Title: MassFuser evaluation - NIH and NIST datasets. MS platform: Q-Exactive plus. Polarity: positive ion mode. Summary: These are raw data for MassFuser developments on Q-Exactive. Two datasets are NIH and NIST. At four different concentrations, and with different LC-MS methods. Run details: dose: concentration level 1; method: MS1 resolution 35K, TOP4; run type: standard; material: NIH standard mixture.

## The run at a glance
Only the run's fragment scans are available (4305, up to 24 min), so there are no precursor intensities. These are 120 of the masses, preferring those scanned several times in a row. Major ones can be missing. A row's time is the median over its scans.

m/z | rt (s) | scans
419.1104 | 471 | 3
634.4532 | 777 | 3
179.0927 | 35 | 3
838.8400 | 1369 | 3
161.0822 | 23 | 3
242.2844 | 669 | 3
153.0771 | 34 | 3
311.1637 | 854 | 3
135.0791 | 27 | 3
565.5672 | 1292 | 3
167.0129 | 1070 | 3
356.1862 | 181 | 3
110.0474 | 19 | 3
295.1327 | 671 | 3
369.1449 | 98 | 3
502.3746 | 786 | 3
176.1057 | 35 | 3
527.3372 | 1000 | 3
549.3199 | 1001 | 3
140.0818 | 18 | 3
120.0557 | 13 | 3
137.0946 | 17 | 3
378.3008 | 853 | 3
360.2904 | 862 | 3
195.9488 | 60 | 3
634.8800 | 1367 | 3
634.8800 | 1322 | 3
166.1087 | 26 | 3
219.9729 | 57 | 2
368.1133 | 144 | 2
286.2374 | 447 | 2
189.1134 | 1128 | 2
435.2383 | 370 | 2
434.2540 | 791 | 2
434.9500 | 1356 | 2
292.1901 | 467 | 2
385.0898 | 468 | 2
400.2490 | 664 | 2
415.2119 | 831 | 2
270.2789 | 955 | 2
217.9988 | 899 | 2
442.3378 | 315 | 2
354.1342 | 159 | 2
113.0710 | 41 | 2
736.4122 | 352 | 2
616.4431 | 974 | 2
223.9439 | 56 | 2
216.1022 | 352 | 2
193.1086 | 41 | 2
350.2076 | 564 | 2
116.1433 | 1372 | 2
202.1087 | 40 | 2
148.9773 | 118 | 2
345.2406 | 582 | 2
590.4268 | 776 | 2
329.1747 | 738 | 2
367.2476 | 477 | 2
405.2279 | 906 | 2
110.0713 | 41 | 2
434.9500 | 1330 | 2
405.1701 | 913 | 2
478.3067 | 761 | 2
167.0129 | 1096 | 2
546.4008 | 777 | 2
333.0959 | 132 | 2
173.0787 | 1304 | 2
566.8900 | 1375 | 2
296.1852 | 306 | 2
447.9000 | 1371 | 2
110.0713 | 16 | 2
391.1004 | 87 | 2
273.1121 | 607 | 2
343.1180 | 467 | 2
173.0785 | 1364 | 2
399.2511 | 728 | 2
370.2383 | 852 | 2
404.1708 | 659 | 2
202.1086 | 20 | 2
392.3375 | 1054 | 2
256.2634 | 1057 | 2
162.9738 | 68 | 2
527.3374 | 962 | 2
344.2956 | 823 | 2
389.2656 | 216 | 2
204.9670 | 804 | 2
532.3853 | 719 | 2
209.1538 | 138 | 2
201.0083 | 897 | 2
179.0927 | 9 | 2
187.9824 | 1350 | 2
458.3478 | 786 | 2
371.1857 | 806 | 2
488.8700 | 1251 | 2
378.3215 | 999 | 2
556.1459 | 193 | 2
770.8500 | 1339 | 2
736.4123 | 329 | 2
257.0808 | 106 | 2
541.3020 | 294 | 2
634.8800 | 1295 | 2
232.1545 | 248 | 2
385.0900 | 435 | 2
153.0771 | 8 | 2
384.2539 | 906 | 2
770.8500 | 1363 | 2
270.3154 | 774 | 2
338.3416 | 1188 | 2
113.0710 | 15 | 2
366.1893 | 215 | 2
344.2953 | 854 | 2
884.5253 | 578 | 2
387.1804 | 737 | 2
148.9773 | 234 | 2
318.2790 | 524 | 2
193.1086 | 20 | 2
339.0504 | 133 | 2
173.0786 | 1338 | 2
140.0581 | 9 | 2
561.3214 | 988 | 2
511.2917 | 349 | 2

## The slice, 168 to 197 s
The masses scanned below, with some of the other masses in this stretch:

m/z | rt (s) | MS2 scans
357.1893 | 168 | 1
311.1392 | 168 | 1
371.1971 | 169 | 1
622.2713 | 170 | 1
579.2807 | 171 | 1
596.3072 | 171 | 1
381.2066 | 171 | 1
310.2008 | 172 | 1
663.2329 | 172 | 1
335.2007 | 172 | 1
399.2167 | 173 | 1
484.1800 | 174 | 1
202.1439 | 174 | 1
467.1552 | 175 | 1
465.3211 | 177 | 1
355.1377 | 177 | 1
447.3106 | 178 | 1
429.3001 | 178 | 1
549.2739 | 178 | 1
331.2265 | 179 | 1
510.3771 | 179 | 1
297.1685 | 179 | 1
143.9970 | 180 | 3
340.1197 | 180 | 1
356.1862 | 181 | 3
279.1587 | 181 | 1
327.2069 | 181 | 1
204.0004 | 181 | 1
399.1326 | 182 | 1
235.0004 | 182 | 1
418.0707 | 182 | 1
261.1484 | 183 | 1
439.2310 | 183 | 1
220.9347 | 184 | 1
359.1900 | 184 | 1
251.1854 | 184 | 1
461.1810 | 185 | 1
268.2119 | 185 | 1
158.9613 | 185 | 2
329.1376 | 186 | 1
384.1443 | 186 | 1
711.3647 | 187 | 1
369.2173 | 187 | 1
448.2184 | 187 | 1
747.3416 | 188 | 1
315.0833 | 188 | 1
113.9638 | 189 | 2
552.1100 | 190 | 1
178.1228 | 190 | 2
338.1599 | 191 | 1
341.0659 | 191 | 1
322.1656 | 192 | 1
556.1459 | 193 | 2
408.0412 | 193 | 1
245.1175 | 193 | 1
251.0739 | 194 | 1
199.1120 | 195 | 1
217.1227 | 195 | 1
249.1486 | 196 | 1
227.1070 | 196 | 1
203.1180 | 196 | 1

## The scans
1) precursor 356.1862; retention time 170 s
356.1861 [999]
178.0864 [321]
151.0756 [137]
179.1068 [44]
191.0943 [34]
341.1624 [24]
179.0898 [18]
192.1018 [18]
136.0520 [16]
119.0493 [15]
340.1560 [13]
The ion is C21H26NO4+. Class: Protoberberine alkaloids and derivatives.
Peak assignments: 356.1861 precursor; 340.1560 C20H22NO4+ (CH4 lost); 192.1018 C11H14NO2+; 191.0943 C11H13NO2+•; 179.1068 C11H15O2+; 178.0864 C10H12NO2+; 151.0756 C9H11O2+; 119.0493 C8H7O+

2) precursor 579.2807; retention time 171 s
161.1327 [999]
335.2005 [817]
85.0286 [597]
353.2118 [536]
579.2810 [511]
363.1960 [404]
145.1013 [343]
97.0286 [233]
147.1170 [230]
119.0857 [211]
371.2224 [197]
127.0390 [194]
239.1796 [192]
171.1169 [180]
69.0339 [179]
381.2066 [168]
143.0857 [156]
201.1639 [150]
Likely Hellebrigenin glucoside, CC12CCC3C(CCC4(O)CC(OC5OC(CO)C(O)C(O)C5O)CCC34C=O)C1(O)CCC2c1ccc(=O)oc1 or a close isomer (C30H42O11, [M+H]+). Class: Steroids and steroid derivatives.
Peak assignments: 579.2810 precursor; 381.2066 C24H29O4+; 371.2224 C23H31O4+; 353.2118 C23H29O3+; 335.2005 C23H27O2+; 239.1796 C18H23+; 201.1639 C15H21+; 171.1169 C13H15+; 161.1327 C12H17+; 147.1170 C11H15+; 145.1013 C11H13+; 143.0857 C11H11+; 127.0390 C6H7O3+; 119.0857 C9H11+; 97.0286 C5H5O2+; 85.0286 C4H5O2+; 69.0339 C4H5O+
Structure candidates for C30H42O11 [M+H]+, most likely first: Hellebrigenin glucoside, CC12CCC3C(CCC4(O)CC(OC5OC(CO)C(O)C(O)C5O)CCC34C=O)C1(O)CCC2c1ccc(=O)oc1 0.18; CC12CCC3C(CCC4CC(OC5OC(CO)C(O)C(O)C5O)CCC43C=O)C1(O)CC(O)C2c1ccc(=O)oc1 0.04; none of these 0.78

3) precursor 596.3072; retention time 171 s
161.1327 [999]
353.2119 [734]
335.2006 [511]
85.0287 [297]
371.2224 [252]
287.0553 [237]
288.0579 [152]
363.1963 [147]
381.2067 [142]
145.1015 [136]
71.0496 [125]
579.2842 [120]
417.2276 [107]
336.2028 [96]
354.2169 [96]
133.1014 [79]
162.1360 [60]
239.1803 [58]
Appears at about the same time as scan 2, and together they fit one molecule, C30H42O11, as [M+H]+ there and [M+NH4]+ here. Tentative: Hellebrigenin glucoside (C30H42O11, [M+NH4]+), CC12CCC3C(CCC4(O)CC(OC5OC(CO)C(O)C(O)C5O)CCC34C=O)C1(O)CCC2c1ccc(=O)oc1, or a close isomer. (Steroids and steroid derivatives).
Peak assignments: 417.2276 C24H33O6+; 371.2224 C23H31O4+; 353.2119 C23H29O3+; 161.1327 C12H17+; 145.1015 C11H13+; 133.1014 C10H13+

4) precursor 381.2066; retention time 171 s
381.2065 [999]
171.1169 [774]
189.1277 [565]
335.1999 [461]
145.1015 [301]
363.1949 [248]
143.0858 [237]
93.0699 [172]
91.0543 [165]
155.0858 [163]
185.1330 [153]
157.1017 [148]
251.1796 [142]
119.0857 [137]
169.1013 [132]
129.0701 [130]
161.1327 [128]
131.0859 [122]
The ion is C24H29O4+.
Peak assignments: 381.2065 precursor; 363.1949 C24H27O3+ (H2O lost); 335.1999 C23H27O2+ (CH2O2 lost); 251.1796 C19H23+; 189.1277 C13H17O+; 185.1330 C14H17+; 171.1169 C13H15+; 169.1013 C13H13+; 161.1327 C12H17+; 157.1017 C12H13+; 155.0858 C12H11+; 145.1015 C11H13+; 143.0858 C11H11+; 131.0859 C10H11+; 129.0701 C10H9+; 119.0857 C9H11+; 93.0699 C7H9+; 91.0543 C7H7+

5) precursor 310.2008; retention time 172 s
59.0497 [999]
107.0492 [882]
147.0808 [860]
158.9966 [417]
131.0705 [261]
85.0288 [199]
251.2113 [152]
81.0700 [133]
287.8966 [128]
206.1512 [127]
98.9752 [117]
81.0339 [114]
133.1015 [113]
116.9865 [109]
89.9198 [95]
Tentative composition C17H28NO4+.
Peak assignments: 147.0808 C10H11O+; 133.1015 C10H13+; 131.0705 C6H11O3+; 107.0492 C7H7O+; 85.0288 C4H5O2+; 81.0700 C6H9+; 81.0339 C5H5O+; 59.0497 C3H7O+

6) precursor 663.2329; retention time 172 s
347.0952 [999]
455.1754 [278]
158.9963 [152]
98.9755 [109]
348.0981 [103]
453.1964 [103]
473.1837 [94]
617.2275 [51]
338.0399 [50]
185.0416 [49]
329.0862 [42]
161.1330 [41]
Candidate ion formulas, none certain: C30H39N4O11S+ 0.11. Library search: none.

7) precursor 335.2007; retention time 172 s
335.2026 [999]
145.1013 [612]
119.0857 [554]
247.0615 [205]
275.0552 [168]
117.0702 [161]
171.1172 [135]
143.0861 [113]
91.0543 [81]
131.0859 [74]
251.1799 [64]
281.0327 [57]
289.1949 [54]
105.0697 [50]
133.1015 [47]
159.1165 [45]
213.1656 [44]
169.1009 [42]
The ion is C23H27O2+.
Peak assignments: 335.2026 precursor; 289.1949 C22H25+ (CH2O2 lost); 251.1799 C19H23+ (C4H4O2 lost); 171.1172 C13H15+; 169.1009 C13H13+; 159.1165 C12H15+; 145.1013 C11H13+; 143.0861 C11H11+; 133.1015 C10H13+; 131.0859 C10H11+; 119.0857 C9H11+; 117.0702 C9H9+; 105.0697 C8H9+; 91.0543 C7H7+

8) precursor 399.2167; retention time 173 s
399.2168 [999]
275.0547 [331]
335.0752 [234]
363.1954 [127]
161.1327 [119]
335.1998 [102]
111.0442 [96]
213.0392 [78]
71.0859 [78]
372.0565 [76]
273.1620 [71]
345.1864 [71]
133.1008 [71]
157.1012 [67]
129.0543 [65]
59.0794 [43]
Tentative composition C24H31O5+.

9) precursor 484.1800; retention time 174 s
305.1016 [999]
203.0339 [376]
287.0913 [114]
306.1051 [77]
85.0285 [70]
C22H26O11, [M+NH4]+, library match (level 2). SMILES CC(C)(OC1OC(CO)C(O)C(O)C1O)C(O)COc1c2ccoc2cc2oc(=O)ccc12 Isomers are not excluded. Belongs to Phenylpropanoids and polyketides / Coumarins and derivatives.
Peak assignments: 305.1016 C16H17O6+; 287.0913 C16H15O5+; 203.0339 C11H7O4+; 85.0285 C4H5O2+

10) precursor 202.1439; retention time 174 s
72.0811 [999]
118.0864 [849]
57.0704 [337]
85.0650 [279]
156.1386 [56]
Ion C10H20NO3+, likely [M+H]+ of C10H19NO3; structure open. Class: Carboxylic acids and derivatives.
Peak assignments: 156.1386 C9H18NO+ (CH2O2 lost); 118.0864 C5H12NO2+ (C5H8O lost); 85.0650 C5H9O+; 72.0811 C4H10N+; 57.0704 C4H9+
Structure candidates for C10H19NO3 [M+H]+, most likely first: 3-methyl-2-(2-methylbutanoylamino)butanoic acid, CCC(C)C(=O)NC(C(=O)O)C(C)C (in silico) 0.07; CC(C)CC(=O)NC(C(=O)O)C(C)C 0.04; none of these 0.89

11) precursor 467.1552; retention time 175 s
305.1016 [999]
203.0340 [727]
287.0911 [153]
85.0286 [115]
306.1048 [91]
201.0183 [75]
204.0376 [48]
Appears at about the same time as scan 9, and together they fit one molecule, C22H26O11, as [M+NH4]+ there and [M+H]+ here. The ion is then C22H27O11+.
Peak assignments: 305.1016 C16H17O6+; 287.0911 C16H15O5+; 203.0340 C11H7O4+; 85.0286 C4H5O2+
Structure candidates for C22H26O11 [M+H]+, most likely first: CC(C)(OC1OC(CO)C(O)C(O)C1O)C(O)COc1c2ccoc2cc2oc(=O)ccc12 0.27; CC(C)(OC1OC(CO)C(O)C(O)C1O)C(O)COc1c2occc2cc2ccc(=O)oc12 0.04; none of these 0.69

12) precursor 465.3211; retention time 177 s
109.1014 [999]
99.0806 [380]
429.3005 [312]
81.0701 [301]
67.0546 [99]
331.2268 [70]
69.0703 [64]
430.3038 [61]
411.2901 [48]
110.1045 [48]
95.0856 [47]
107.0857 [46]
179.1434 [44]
Tentatively Ecdysone, CC(C(O)CCC(C)(C)O)C1CCC2(O)C3=CC(=O)C4CC(O)C(O)CC4(C)C3CCC12C or a related isomer (C27H44O6, [M+H]+). Class: Steroids and steroid derivatives.
Peak assignments: 429.3005 C27H41O4+ (2 H2O lost); 411.2901 C27H39O3+ (3 H2O lost); 331.2268 C21H31O3+; 179.1434 C12H19O+; 109.1014 C8H13+; 107.0857 C8H11+; 99.0806 C6H11O+; 95.0856 C7H11+; 81.0701 C6H9+; 69.0703 C5H9+; 67.0546 C5H7+
Structure candidates for C27H44O6 [M+H]+, most likely first: Ecdysone, CC(C(O)CCC(C)(C)O)C1CCC2(O)C3=CC(=O)C4CC(O)C(O)CC4(C)C3CCC12C 0.30; CC(C)(O)CCC(O)C(C)(O)C1CCC2C3=CC(=O)C4CC(O)C(O)CC4(C)C3CCC21C 0.19; 2-Deoxy-20-hydroxyecdysone, CC(C)(O)CCC(O)C(C)(O)C1CCC2(O)C3=CC(=O)C4CC(O)CCC4(C)C3CCC12C 0.05; Ponasterone A, CC(C)CCC(O)C(C)(O)C1CCC2(O)C3=CC(=O)C4CC(O)C(O)CC4(C)C3CCC12C 0.04; none of these 0.42

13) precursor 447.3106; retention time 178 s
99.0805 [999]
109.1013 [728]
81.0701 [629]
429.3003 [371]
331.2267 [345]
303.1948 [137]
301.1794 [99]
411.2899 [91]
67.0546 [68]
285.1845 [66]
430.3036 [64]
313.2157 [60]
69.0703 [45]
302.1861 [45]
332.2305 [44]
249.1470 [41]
Appears at about the same time as scan 12, and the two masses fit one molecule, C27H44O6, as [M+H]+ there and [M+H-H2O]+ here. The ion is then C27H43O5+.
Peak assignments: 429.3003 C27H41O4+ (H2O lost); 411.2899 C27H39O3+ (2 H2O lost); 331.2267 C21H31O3+; 313.2157 C21H29O2+; 303.1948 C19H27O3+; 301.1794 C19H25O3+; 285.1845 C19H25O2+; 109.1013 C8H13+; 99.0805 C6H11O+; 81.0701 C6H9+; 69.0703 C5H9+; 67.0546 C5H7+

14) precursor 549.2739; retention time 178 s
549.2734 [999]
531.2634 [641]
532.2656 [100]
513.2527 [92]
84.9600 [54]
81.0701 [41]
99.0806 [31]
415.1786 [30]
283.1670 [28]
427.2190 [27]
Precursor loses H2O to 531.2634, 2 H2O to 513.2527. Candidate ion formulas, none certain: C33H38N2NaO4+ 0.76; C35H37N2O4+ 0.17. The first would be C33H38N2O4 as [M+Na]+. Under C33H38N2NaO4+: assigned ions: 531.2634 C33H36N2NaO3+, 427.2190 C31H27N2+, 415.1786 C27H24N2NaO+, 283.1670 C17H24NaO2+, 99.0806 C6H11O+, 81.0701 C6H9+. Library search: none.

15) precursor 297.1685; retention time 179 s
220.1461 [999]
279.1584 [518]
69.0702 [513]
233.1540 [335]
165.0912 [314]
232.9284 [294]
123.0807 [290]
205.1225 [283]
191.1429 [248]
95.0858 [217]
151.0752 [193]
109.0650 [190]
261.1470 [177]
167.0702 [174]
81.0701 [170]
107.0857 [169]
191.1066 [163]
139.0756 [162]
Precursor loses H2O to 279.1584, 2 H2O to 261.1470. Small ions: 123.0807 C8H11O+, 109.0650 C7H9O+, 107.0857 C8H11+, 95.0858 C7H11+, 81.0701 C6H9+, 69.0702 C5H9+. No formula scored well. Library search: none.

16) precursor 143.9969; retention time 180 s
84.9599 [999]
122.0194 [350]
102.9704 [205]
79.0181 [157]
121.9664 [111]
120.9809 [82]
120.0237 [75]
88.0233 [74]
Likely inorganic or metal-containing ion. A better scan would help confirm this.

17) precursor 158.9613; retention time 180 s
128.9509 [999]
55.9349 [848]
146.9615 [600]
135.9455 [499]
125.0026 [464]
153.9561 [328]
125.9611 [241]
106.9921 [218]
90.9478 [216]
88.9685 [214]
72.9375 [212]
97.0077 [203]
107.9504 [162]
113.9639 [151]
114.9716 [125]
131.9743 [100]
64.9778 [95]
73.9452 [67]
Likely salt cluster ion.

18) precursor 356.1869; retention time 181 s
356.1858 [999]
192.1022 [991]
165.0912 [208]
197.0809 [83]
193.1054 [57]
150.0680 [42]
Neutral formula C21H25NO4 ([M+H]+); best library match Tetrahydropalmatine, SMILES COc1cc2c(cc1OC)C1Cc3ccc(OC)c(OC)c3CN1CC2. (Alkaloids and derivatives > Protoberberine alkaloids and derivatives).
Peak assignments: 356.1858 precursor; 192.1022 C11H14NO2+; 165.0912 C10H13O2+

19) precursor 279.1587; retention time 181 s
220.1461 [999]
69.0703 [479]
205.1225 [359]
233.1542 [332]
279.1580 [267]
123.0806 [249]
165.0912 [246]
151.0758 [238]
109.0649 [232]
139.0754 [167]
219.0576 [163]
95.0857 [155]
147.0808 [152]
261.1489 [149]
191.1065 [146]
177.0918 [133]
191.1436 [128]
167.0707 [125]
Tentative composition C16H23O4+.
Peak assignments: 279.1580 precursor; 261.1489 C16H21O3+ (H2O lost); 233.1542 C15H21O2+ (CH2O2 lost); 220.1461 C14H20O2+•; 205.1225 C13H17O2+ (C3H6O2 lost); 191.1436 C13H19O+ (C3H4O3 lost); 191.1065 C12H15O2+ (C4H8O2 lost); 177.0918 C11H13O2+; 167.0707 C9H11O3+; 165.0912 C10H13O2+; 151.0758 C9H11O2+; 147.0808 C10H11O+; 139.0754 C8H11O2+; 123.0806 C8H11O+; 109.0649 C7H9O+; 95.0857 C7H11+; 69.0703 C5H9+

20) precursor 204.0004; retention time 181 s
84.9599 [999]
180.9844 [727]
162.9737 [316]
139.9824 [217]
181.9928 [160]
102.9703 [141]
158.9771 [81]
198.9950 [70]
Likely inorganic or metal-containing ion.

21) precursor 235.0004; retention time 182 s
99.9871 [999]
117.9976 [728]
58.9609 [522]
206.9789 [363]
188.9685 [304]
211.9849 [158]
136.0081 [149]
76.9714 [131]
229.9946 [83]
Likely inorganic or metal-containing ion.

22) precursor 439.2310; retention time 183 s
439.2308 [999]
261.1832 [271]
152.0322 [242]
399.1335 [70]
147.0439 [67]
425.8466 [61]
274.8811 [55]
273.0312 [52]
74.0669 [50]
Tentative composition C21H36NaO8+.
Peak assignments: 439.2308 precursor; 261.1832 C15H26NaO2+; 147.0439 C9H7O2+

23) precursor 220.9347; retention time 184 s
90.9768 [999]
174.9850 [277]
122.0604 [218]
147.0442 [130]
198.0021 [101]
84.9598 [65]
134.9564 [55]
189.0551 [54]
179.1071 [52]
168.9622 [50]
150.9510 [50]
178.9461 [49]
Likely inorganic or metal-containing ion. A better scan would help confirm this.

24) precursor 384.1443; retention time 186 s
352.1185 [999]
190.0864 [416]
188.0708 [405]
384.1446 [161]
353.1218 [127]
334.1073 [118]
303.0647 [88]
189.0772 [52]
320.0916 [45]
[M+H]+ of Rhoeadine (C21H21NO6); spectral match. COC1OC2c3cc4c(cc3CCN(C)C2c2ccc3c(c21)OCO3)OCO4. Compound class: Rhoeadine alkaloids.
Peak assignments: 384.1446 precursor; 352.1185 C20H18NO5+ (CH4O lost); 334.1073 C20H16NO4+; 320.0916 C19H14NO4+; 303.0647 C19H11O4+; 190.0864 C11H12NO2+; 188.0708 C11H10NO2+

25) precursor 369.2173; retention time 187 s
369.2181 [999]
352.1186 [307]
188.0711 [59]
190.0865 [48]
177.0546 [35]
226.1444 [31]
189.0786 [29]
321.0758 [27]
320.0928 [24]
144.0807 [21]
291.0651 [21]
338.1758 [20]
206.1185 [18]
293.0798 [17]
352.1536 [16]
Ion C22H29N2O3+, likely [M+H]+ of C22H28N2O3; structure open.

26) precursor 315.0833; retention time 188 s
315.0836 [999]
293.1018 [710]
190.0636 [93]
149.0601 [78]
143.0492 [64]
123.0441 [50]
Tentative composition C15H16NaO6+. This ion alone may not settle the call.

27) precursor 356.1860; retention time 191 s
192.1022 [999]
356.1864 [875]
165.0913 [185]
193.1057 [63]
Tetrahydropalmatine, C21H25NO4, [M+H]+, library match (level 2). SMILES COc1cc2c(cc1OC)C1Cc3ccc(OC)c(OC)c3CN1CC2. Belongs to Protoberberine alkaloids and derivatives.
Peak assignments: 356.1864 precursor; 192.1022 C11H14NO2+; 165.0913 C10H13O2+

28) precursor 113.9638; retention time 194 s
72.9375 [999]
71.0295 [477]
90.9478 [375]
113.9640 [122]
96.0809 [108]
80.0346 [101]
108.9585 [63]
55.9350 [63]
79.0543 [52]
Likely iron adduct ion: FeC2H4NO+.

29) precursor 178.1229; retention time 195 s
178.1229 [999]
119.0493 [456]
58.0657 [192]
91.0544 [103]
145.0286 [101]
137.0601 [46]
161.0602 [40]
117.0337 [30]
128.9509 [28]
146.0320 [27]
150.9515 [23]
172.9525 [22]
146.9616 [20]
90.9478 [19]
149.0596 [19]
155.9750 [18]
The ion is C11H16NO+. A better scan would help confirm this.
Peak assignments: 178.1229 precursor; 119.0493 C8H7O+ (C3H9N lost); 91.0544 C7H7+ (C4H9NO lost); 58.0657 C3H8N+
Structure candidates for C11H16NO [M]+, most likely first: (2-formylphenyl)methyl-trimethylazanium, C[N+](C)(C)Cc1ccccc1C=O 0.21; trimethyl(phenacyl)azanium, C[N+](C)(C)CC(=O)c1ccccc1 0.12; (3-formylphenyl)methyl-trimethylazanium, C[N+](C)(C)Cc1cccc(C=O)c1 0.09; (4-formylphenyl)methyl-trimethylazanium, C[N+](C)(C)Cc1ccc(C=O)cc1 0.05; none of these 0.53

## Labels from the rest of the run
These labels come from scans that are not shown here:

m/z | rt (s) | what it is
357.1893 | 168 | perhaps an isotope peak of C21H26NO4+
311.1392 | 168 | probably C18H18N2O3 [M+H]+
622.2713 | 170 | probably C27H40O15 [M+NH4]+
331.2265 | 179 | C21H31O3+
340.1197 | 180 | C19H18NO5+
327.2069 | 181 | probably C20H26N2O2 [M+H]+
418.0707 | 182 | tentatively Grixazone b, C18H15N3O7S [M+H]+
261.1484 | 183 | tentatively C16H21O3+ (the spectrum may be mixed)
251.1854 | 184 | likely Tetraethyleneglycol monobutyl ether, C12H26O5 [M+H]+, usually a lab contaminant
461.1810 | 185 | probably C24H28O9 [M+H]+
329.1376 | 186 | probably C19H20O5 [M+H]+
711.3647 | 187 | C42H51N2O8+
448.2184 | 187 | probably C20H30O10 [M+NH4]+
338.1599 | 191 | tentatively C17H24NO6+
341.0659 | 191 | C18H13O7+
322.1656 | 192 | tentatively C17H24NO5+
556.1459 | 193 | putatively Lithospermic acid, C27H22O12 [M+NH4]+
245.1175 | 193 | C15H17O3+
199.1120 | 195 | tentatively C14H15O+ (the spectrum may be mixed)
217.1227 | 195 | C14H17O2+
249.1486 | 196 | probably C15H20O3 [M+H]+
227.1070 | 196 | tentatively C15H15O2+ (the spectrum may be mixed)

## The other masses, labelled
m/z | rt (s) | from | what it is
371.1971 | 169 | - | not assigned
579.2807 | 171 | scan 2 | likely Hellebrigenin glucoside or an isomer, C30H42O11 [M+H]+
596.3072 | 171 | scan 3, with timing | probably [M+NH4]+ of the molecule that gives 579.2807 (likely Hellebrigenin glucoside or an isomer)
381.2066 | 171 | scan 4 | C24H29O4+
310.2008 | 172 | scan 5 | tentatively C17H28NO4+
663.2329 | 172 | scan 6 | not assigned
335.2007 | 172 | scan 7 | C23H27O2+
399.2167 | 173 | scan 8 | tentatively C24H31O5+
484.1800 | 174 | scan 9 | putatively CC(C)(OC1OC(CO)C(O)C(O)C1O)C(O)COc1c2ccoc2cc2oc(=O)ccc12 or an isomer, C22H26O11 [M+NH4]+
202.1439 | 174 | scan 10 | probably C10H19NO3 [M+H]+
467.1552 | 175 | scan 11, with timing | probably [M+H]+ of the molecule that gives 484.1800 (C22H26O11)
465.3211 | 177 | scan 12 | tentatively Ecdysone or an isomer, C27H44O6 [M+H]+
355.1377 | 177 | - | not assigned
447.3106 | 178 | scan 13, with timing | probably [M+H-H2O]+ of the molecule that gives 465.3211 (tentatively Ecdysone or an isomer)
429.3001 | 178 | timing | probably [M+H-2H2O]+ of the molecule that gives 465.3211 (tentatively Ecdysone or an isomer)
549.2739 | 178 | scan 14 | not assigned
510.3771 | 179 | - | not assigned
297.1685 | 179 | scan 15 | not assigned
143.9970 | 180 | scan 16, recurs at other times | probably an inorganic or metal-containing ion (perhaps background, or a peak's tail)
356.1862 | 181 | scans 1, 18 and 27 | putatively Tetrahydropalmatine, C21H25NO4 [M+H]+
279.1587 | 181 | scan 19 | tentatively C16H23O4+
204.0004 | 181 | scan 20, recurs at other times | probably an inorganic or metal-containing ion (perhaps background, or a peak's tail)
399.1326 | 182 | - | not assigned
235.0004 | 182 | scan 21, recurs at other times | probably an inorganic or metal-containing ion (perhaps background, or a peak's tail)
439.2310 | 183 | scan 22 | tentatively C21H36NaO8+
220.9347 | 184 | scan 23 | probably an inorganic or metal-containing ion
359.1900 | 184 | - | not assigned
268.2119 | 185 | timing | probably [M+NH4]+ of the molecule that gives 251.1854 (likely Tetraethyleneglycol monobutyl ether), usually a lab contaminant
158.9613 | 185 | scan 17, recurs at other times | probably a salt cluster ion (perhaps background, or a peak's tail)
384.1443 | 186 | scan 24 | putatively Rhoeadine, C21H21NO6 [M+H]+
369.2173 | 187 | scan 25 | probably C22H28N2O3 [M+H]+
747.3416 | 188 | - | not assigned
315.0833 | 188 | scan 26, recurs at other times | tentatively C15H16NaO6+ (perhaps background, or a peak's tail)
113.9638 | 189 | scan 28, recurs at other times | probably an iron adduct ion (perhaps background, or a peak's tail)
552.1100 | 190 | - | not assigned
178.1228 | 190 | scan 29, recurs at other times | probably C11H16NO+ (perhaps background, or a peak's tail)
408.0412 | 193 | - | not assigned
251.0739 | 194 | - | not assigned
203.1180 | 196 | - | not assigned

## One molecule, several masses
- At 171 s, 2 masses probably come from one molecule, likely Hellebrigenin glucoside or an isomer (C30H42O11): 579.2807 [M+H]+ and 596.3072 [M+NH4]+.
- At 174 s, 2 masses probably come from one molecule, putatively CC(C)(OC1OC(CO)C(O)C(O)C1O)C(O)COc1c2ccoc2cc2oc(=O)ccc12 or an isomer (C22H26O11): 484.1800 [M+NH4]+ and 467.1552 [M+H]+.
- At 177 s, 3 masses probably come from one molecule, tentatively Ecdysone or an isomer (C27H44O6): 465.3211 [M+H]+, 447.3106 [M+H-H2O]+ and 429.3001 [M+H-2H2O]+.
- At 184 s, 2 masses probably come from one molecule, likely Tetraethyleneglycol monobutyl ether (C12H26O5), usually a lab contaminant: 251.1854 [M+H]+ and 268.2119 [M+NH4]+.